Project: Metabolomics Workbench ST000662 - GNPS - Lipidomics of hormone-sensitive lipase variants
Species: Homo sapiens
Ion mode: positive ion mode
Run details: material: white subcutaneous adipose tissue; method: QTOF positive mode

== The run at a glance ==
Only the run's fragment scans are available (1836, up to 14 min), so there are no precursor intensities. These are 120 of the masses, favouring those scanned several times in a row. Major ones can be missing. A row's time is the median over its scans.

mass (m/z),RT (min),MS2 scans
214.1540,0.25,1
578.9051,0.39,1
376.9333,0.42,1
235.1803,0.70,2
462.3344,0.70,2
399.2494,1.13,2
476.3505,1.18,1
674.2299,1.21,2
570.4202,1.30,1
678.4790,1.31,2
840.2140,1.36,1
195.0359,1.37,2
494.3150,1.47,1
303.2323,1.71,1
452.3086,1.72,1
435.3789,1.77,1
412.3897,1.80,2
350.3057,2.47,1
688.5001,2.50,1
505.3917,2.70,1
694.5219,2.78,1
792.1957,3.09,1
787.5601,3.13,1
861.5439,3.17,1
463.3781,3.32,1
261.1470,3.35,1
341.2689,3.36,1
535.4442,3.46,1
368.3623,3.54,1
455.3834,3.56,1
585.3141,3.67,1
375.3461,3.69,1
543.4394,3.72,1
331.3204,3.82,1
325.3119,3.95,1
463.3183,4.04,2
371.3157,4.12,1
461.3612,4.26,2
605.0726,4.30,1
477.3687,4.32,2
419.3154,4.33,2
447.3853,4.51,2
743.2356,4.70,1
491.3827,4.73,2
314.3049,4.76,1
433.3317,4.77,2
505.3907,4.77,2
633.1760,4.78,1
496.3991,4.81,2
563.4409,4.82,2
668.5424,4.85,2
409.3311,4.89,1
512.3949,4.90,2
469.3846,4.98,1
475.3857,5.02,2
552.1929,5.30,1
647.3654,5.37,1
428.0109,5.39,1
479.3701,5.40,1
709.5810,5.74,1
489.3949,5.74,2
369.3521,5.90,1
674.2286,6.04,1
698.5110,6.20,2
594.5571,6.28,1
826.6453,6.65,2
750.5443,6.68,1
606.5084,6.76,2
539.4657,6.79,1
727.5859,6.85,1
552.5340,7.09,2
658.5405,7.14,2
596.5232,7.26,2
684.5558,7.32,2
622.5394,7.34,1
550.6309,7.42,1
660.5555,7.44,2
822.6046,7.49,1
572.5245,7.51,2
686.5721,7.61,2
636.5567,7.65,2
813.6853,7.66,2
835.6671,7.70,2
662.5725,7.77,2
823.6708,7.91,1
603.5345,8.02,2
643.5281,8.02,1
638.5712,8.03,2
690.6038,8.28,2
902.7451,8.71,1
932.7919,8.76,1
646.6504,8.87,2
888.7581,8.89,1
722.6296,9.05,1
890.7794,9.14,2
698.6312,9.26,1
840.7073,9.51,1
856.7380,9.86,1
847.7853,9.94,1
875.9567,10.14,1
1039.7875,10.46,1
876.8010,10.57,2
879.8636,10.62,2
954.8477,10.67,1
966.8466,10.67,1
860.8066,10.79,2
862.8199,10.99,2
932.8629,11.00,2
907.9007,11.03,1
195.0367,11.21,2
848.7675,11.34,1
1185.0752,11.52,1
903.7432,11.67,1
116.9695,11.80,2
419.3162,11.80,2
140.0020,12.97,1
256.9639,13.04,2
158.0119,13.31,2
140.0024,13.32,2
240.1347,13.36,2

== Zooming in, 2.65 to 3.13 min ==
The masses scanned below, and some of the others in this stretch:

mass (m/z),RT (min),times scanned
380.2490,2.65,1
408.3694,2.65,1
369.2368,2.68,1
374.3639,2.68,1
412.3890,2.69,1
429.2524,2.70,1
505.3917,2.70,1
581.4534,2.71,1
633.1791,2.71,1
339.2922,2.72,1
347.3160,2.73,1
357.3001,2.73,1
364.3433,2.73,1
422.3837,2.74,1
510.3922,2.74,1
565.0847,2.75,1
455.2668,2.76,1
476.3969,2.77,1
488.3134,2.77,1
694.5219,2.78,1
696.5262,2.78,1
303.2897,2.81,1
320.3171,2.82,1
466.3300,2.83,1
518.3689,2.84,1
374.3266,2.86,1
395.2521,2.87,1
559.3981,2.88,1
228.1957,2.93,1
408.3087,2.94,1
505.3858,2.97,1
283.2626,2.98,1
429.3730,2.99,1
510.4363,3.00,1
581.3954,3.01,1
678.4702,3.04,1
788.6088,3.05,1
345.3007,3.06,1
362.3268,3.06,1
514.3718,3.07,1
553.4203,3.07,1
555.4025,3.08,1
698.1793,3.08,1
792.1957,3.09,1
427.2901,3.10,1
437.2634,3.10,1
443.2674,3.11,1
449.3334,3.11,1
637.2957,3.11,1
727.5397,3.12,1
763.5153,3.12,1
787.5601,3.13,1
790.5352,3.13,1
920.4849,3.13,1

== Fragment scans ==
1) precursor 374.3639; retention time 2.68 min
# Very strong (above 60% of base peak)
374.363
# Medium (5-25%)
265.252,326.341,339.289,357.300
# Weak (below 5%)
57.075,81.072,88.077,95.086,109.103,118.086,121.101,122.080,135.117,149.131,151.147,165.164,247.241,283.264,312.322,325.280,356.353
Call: Tentative composition C22H48NO3+.

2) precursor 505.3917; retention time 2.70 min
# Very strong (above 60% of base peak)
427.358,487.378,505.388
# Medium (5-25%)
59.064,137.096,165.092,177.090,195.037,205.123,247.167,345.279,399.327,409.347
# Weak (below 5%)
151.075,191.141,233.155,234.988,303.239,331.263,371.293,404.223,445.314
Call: C31H53O5+; most likely C31H52O5 as [M+H]+. No structure assigned.
Peaks:
505.388 = C31H53O5+ precursor
487.378 = C31H51O4+ (loss of H2O)
427.358 = C29H47O2+ (loss of C2H6O3)
409.347 = C29H45O+
399.327 = C27H43O2+ (loss of C4H10O3)
345.279 = C23H37O2+ (loss of C8H16O3)
233.155 = C15H21O2+
205.123 = C13H17O2+
165.092 = C10H13O2+
137.096 = C9H13O+

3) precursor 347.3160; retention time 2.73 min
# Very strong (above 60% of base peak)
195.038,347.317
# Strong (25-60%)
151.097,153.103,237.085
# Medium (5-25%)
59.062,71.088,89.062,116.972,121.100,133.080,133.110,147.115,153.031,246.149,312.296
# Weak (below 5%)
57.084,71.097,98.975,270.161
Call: Tentative composition C20H43O4+. Another ion of the same compound would help confirm this.

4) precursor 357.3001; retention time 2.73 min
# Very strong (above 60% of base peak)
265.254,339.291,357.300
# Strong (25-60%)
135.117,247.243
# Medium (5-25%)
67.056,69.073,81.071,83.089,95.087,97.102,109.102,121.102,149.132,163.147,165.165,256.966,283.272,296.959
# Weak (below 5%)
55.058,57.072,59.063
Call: Ion formula C21H41O4+; adduct and structure open. Class: Glycerolipids.
Peaks:
357.300 = C21H41O4+ precursor
339.291 = C21H39O3+ (loss of H2O)
265.254 = C18H33O+ (loss of C3H8O3)
247.243 = C18H31+
165.165 = C12H21+ (loss of C9H20O4)
135.117 = C10H15+
121.102 = C9H13+
109.102 = C8H13+
97.102 = C7H13+

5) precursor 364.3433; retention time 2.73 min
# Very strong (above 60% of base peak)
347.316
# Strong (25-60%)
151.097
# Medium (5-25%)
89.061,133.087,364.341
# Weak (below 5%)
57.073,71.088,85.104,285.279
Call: [M+NH4]+ of C20H42O4; a weak lead is 2-[2-(2-tetradecoxyethoxy)ethoxy]ethanol, CCCCCCCCCCCCCCOCCOCCOCCO or something close to it. Class: Organooxygen compounds.
Peaks:
364.341 = C20H46NO4+ precursor
347.316 = C20H43O4+ (loss of NH3)
151.097 = C6H15O4+

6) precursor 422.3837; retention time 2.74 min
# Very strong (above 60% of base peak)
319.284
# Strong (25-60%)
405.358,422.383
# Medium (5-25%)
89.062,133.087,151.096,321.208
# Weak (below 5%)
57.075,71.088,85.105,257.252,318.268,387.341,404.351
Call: C23H52NO5+; most likely C23H48O5 as [M+NH4]+. No structure assigned. Class: Organooxygen compounds.
Peaks:
422.383 = C23H52NO5+ precursor
405.358 = C23H49O5+ (loss of NH3)
319.284 = C18H39O4+ (loss of C5H13NO)
151.096 = C6H15O4+

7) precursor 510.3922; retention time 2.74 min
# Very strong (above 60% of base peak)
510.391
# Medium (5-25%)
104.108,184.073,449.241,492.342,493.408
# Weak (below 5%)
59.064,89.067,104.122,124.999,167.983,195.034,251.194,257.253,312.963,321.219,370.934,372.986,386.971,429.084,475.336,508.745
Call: Ion formula C26H57NO6P+; adduct and structure open. A better scan would help confirm this.

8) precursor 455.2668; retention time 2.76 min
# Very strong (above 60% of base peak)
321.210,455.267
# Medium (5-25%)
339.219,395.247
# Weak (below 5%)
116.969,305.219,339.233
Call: Tentative formulas, best first: C22H39N4O4S+ 0.15; C25H35N4O4+ 0.12. Mass differences fit C2H4O2 to 395.247.

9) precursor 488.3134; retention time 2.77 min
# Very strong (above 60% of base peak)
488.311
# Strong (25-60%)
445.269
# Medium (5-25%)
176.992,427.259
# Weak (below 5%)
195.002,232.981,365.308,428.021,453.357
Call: Probably LPE O-18:1, C23H48NO6P, as [M+Na]+.
Peaks:
488.311 = C23H48NNaO6P+ precursor
445.269 = C21H43NaO6P+ (loss of C2H5N)
427.259 = C21H41NaO5P+ (loss of C2H7NO)
176.992 = C3H7NaO5P+

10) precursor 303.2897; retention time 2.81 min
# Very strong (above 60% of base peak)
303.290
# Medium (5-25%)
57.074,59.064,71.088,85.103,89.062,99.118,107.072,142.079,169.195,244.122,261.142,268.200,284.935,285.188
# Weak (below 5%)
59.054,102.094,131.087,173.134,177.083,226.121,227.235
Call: Ion formula C18H39O3+; adduct and structure open. Another ion of the same compound would help confirm this.

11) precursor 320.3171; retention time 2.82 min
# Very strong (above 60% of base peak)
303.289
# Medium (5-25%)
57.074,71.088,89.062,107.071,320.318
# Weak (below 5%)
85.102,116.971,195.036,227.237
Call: [M+NH4]+ of C18H38O3; a weak lead is 2-(2-tetradecoxyethoxy)ethanol, CCCCCCCCCCCCCCOCCOCCO or something close to it.
Peaks:
320.318 = C18H42NO3+ precursor
303.289 = C18H39O3+ (loss of NH3)
107.071 = C4H11O3+

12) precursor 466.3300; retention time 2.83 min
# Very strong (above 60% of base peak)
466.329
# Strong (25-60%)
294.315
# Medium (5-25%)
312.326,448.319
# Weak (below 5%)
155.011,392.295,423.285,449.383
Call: Elutes with scan 9, and the two masses fit one molecule, C23H48NO6P, as [M+Na]+ there and [M+H]+ here. So this ion is probably C23H49NO6P+.
Peaks:
466.329 = C23H49NO6P+ precursor
448.319 = C23H47NO5P+ (loss of H2O)
392.295 = C20H43NO4P+ (loss of C3H6O2)
312.326 = C20H42NO+ (loss of C3H7O5P)
294.315 = C20H40N+ (loss of C3H9O6P)

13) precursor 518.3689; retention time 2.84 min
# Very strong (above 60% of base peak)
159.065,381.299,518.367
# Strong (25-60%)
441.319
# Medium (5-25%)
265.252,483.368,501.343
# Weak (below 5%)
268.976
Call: [M+NH4]+ of C27H48O8; a weak lead is 2,3-diacetyloxypropyl 12-acetyloxyoctadecanoate, CCCCCCC(CCCCCCCCCCC(=O)OCC(COC(C)=O)OC(C)=O)OC(C)=O or something close to it.
Peaks:
518.367 = C27H52NO8+ precursor
501.343 = C27H49O8+ (loss of NH3)
381.299 = C23H41O4+ (loss of C4H11NO4)
265.252 = C18H33O+
159.065 = C7H11O4+
Possible structures for C27H48O8 [M+NH4]+ (probability):
0.39 2,3-diacetyloxypropyl 12-acetyloxyoctadecanoate, CCCCCCC(CCCCCCCCCCC(=O)OCC(COC(C)=O)OC(C)=O)OC(C)=O
0.07 1,3-diacetyloxypropan-2-yl 12-acetyloxyoctadecanoate, CCCCCCC(CCCCCCCCCCC(=O)OC(COC(C)=O)COC(C)=O)OC(C)=O
0.04 2,3-diacetyloxypropyl 10-acetyloxyoctadecanoate, CCCCCCCCC(CCCCCCCCC(=O)OCC(COC(C)=O)OC(C)=O)OC(C)=O
0.50 something else

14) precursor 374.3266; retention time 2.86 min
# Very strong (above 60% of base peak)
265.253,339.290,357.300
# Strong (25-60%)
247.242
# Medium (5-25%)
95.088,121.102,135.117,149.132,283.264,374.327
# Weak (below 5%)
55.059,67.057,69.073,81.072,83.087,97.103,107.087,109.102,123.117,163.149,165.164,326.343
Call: [M+NH4]+ of MG 18:1, C21H40O4.
Peaks:
374.327 = C21H44NO4+ precursor
357.300 = C21H41O4+ (loss of NH3)
339.290 = C21H39O3+ (loss of H2O + NH3)
283.264 = C18H35O2+ (loss of C3H9NO2)
265.253 = C18H33O+
247.242 = C18H31+
149.132 = C11H17+
135.117 = C10H15+
121.102 = C9H13+

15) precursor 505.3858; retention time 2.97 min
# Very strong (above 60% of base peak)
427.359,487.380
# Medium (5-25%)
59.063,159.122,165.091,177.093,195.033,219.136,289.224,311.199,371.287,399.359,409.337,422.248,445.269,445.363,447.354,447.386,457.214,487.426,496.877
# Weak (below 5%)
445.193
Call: Tentative formulas, best first: C31H53O5+ 0.10.

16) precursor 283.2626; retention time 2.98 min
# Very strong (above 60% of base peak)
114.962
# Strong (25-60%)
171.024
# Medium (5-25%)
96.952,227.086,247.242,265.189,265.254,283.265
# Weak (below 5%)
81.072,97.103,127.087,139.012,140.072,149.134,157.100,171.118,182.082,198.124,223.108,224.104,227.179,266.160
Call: Ion formula C18H35O2+; adduct and structure open. Much of the strong signal is not assigned to this ion.

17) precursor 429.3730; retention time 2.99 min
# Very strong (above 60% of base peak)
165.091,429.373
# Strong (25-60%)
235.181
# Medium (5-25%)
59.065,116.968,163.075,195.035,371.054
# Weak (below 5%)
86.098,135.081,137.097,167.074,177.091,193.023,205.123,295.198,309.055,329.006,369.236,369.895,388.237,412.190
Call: Tentative composition C29H49O2+.

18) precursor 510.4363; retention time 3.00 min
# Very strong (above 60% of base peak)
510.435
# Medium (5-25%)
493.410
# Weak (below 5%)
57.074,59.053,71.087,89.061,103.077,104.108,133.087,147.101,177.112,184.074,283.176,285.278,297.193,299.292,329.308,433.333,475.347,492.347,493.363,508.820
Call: Tentative composition C27H60NO7+. This spectrum alone may not be enough to confirm it.
Peaks:
510.435 = C27H60NO7+ precursor
493.410 = C27H57O7+ (loss of NH3)
297.193 = C13H29O7+
283.176 = C12H27O7+
147.101 = C7H15O3+
Possible structures for C27H56O7 [M+NH4]+ (probability):
0.27 CCCCCCCCCCCCCCCOCCOCCOCCOCCOCCOCCO
0.73 something else

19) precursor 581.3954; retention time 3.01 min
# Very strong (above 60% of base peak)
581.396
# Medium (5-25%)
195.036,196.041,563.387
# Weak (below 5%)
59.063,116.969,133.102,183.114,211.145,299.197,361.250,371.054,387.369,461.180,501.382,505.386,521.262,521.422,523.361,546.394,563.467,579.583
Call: Mass differences fit H2O to 563.387. Small ions: 133.102 C10H13+.

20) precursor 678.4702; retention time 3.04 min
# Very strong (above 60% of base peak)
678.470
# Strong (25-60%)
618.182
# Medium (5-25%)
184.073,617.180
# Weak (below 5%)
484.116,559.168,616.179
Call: Tentative composition C35H69NO9P+.

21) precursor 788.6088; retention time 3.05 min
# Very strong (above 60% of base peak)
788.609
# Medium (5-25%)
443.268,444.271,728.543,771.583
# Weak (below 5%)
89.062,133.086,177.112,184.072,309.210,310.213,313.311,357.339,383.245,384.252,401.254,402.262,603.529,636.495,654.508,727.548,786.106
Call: Mass differences fit NH3 to 771.583. Small ions: 133.086 C6H13O3+.

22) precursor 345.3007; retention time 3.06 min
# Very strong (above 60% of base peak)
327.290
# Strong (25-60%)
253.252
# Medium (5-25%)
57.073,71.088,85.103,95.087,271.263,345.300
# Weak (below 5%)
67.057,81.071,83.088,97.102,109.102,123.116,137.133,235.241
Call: Tentatively the lipid MG 17:0 (C20H40O4, [M+H]+).
Peaks:
345.300 = C20H41O4+ precursor
327.290 = C20H39O3+ (loss of H2O)
271.263 = C17H35O2+ (loss of C3H6O2)
253.252 = C17H33O+ (loss of C3H8O3)

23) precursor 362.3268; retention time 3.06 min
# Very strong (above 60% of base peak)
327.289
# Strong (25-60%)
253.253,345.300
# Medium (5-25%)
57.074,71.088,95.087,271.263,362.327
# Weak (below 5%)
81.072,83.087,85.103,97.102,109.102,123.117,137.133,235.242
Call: Elutes with scan 22, and together they fit one molecule, C20H40O4, as [M+H]+ there and [M+NH4]+ here. Probably MG 17:0, C20H40O4, as [M+NH4]+.
Peaks:
362.327 = C20H44NO4+ precursor
345.300 = C20H41O4+ (loss of NH3)
327.289 = C20H39O3+ (loss of H2O + NH3)
271.263 = C17H35O2+ (loss of C3H9NO2)
253.253 = C17H33O+

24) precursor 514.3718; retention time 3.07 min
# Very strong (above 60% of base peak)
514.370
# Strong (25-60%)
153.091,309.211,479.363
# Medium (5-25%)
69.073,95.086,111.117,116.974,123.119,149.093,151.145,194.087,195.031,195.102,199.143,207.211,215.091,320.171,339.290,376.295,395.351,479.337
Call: Mass differences fit H2O + NH3 to 479.337. Small ions: 111.117 C8H15+, 95.086 C7H11+.

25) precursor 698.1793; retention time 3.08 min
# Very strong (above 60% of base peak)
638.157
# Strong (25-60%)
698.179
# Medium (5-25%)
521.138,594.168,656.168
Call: Mass differences fit C2H2O to 656.168, C2H4O2 to 638.157.

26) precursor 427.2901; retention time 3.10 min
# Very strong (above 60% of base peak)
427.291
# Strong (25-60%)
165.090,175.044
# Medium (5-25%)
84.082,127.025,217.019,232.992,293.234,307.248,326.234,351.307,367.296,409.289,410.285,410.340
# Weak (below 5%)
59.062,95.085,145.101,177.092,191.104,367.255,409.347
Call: Small ions: 145.101 C11H13+, 95.085 C7H11+.

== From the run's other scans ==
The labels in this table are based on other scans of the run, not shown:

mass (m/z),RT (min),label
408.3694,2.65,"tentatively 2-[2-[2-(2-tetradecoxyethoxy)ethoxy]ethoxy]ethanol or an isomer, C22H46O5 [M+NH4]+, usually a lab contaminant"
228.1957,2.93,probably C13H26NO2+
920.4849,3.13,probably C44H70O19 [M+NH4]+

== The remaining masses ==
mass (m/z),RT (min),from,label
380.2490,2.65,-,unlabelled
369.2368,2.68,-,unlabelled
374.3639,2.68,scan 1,tentatively C22H48NO3+
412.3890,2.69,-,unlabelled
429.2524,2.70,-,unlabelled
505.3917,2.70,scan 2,probably C31H52O5 [M+H]+
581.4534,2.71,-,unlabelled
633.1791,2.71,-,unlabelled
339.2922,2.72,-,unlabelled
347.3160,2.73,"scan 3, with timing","probably [M+H]+ of the molecule that gives 364.3433 (tentatively 2-[2-(2-tetradecoxyethoxy)ethoxy]ethanol or an isomer), usually a lab contaminant"
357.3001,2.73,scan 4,C21H41O4+
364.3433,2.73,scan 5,"tentatively 2-[2-(2-tetradecoxyethoxy)ethoxy]ethanol or an isomer, C20H42O4 [M+NH4]+, usually a lab contaminant"
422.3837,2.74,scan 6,probably C23H48O5 [M+NH4]+
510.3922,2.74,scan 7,probably C26H57NO6P+
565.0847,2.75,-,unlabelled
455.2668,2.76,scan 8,unlabelled
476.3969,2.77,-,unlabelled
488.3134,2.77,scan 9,"likely LPE O-18:1, C23H48NO6P [M+Na]+"
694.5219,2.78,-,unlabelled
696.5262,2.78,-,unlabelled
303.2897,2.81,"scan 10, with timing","probably [M+H]+ of the molecule that gives 320.3171 (tentatively 2-(2-tetradecoxyethoxy)ethanol or an isomer), usually a lab contaminant"
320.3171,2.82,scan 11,"tentatively 2-(2-tetradecoxyethoxy)ethanol or an isomer, C18H38O3 [M+NH4]+, usually a lab contaminant"
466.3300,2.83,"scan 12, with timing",probably [M+H]+ of the molecule that gives 488.3134 (likely LPE O-18:1)
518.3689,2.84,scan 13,"tentatively 2,3-diacetyloxypropyl 12-acetyloxyoctadecanoate or an isomer, C27H48O8 [M+NH4]+"
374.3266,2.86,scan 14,"MG 18:1, C21H40O4 [M+NH4]+"
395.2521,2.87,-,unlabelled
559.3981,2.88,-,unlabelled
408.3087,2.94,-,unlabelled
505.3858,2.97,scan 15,unlabelled
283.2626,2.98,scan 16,probably C18H35O2+ (the spectrum may be mixed)
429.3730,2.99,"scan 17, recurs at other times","tentatively C29H49O2+ (perhaps background, or a peak's tail)"
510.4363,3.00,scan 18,tentatively C27H60NO7+
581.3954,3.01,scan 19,unlabelled
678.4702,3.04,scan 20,tentatively C35H69NO9P+
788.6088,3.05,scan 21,unlabelled
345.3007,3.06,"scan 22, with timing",probably [M+H]+ of the molecule that gives 362.3268 (likely MG 17:0)
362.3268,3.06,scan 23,"likely MG 17:0, C20H40O4 [M+NH4]+"
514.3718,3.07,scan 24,unlabelled
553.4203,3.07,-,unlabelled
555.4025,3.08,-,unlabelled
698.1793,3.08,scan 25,unlabelled
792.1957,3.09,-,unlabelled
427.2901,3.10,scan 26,unlabelled
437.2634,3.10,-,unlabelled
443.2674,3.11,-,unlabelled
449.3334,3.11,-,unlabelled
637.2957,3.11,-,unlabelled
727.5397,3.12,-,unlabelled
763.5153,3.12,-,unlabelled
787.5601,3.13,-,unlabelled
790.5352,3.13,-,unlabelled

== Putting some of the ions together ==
- At 2.73 min, 2 masses probably come from one molecule, tentatively 2-[2-(2-tetradecoxyethoxy)ethoxy]ethanol or an isomer (C20H42O4), usually a lab contaminant: 364.3433 [M+NH4]+ and 347.3160 [M+H]+.
- At 2.77 min, 2 masses probably come from one molecule, likely LPE O-18:1 (C23H48NO6P): 488.3134 [M+Na]+ and 466.3300 [M+H]+.
- At 2.82 min, 2 masses probably come from one molecule, tentatively 2-(2-tetradecoxyethoxy)ethanol or an isomer (C18H38O3), usually a lab contaminant: 320.3171 [M+NH4]+ and 303.2897 [M+H]+.
- At 3.06 min, 2 masses probably come from one molecule, likely MG 17:0 (C20H40O4): 362.3268 [M+NH4]+ and 345.3007 [M+H]+.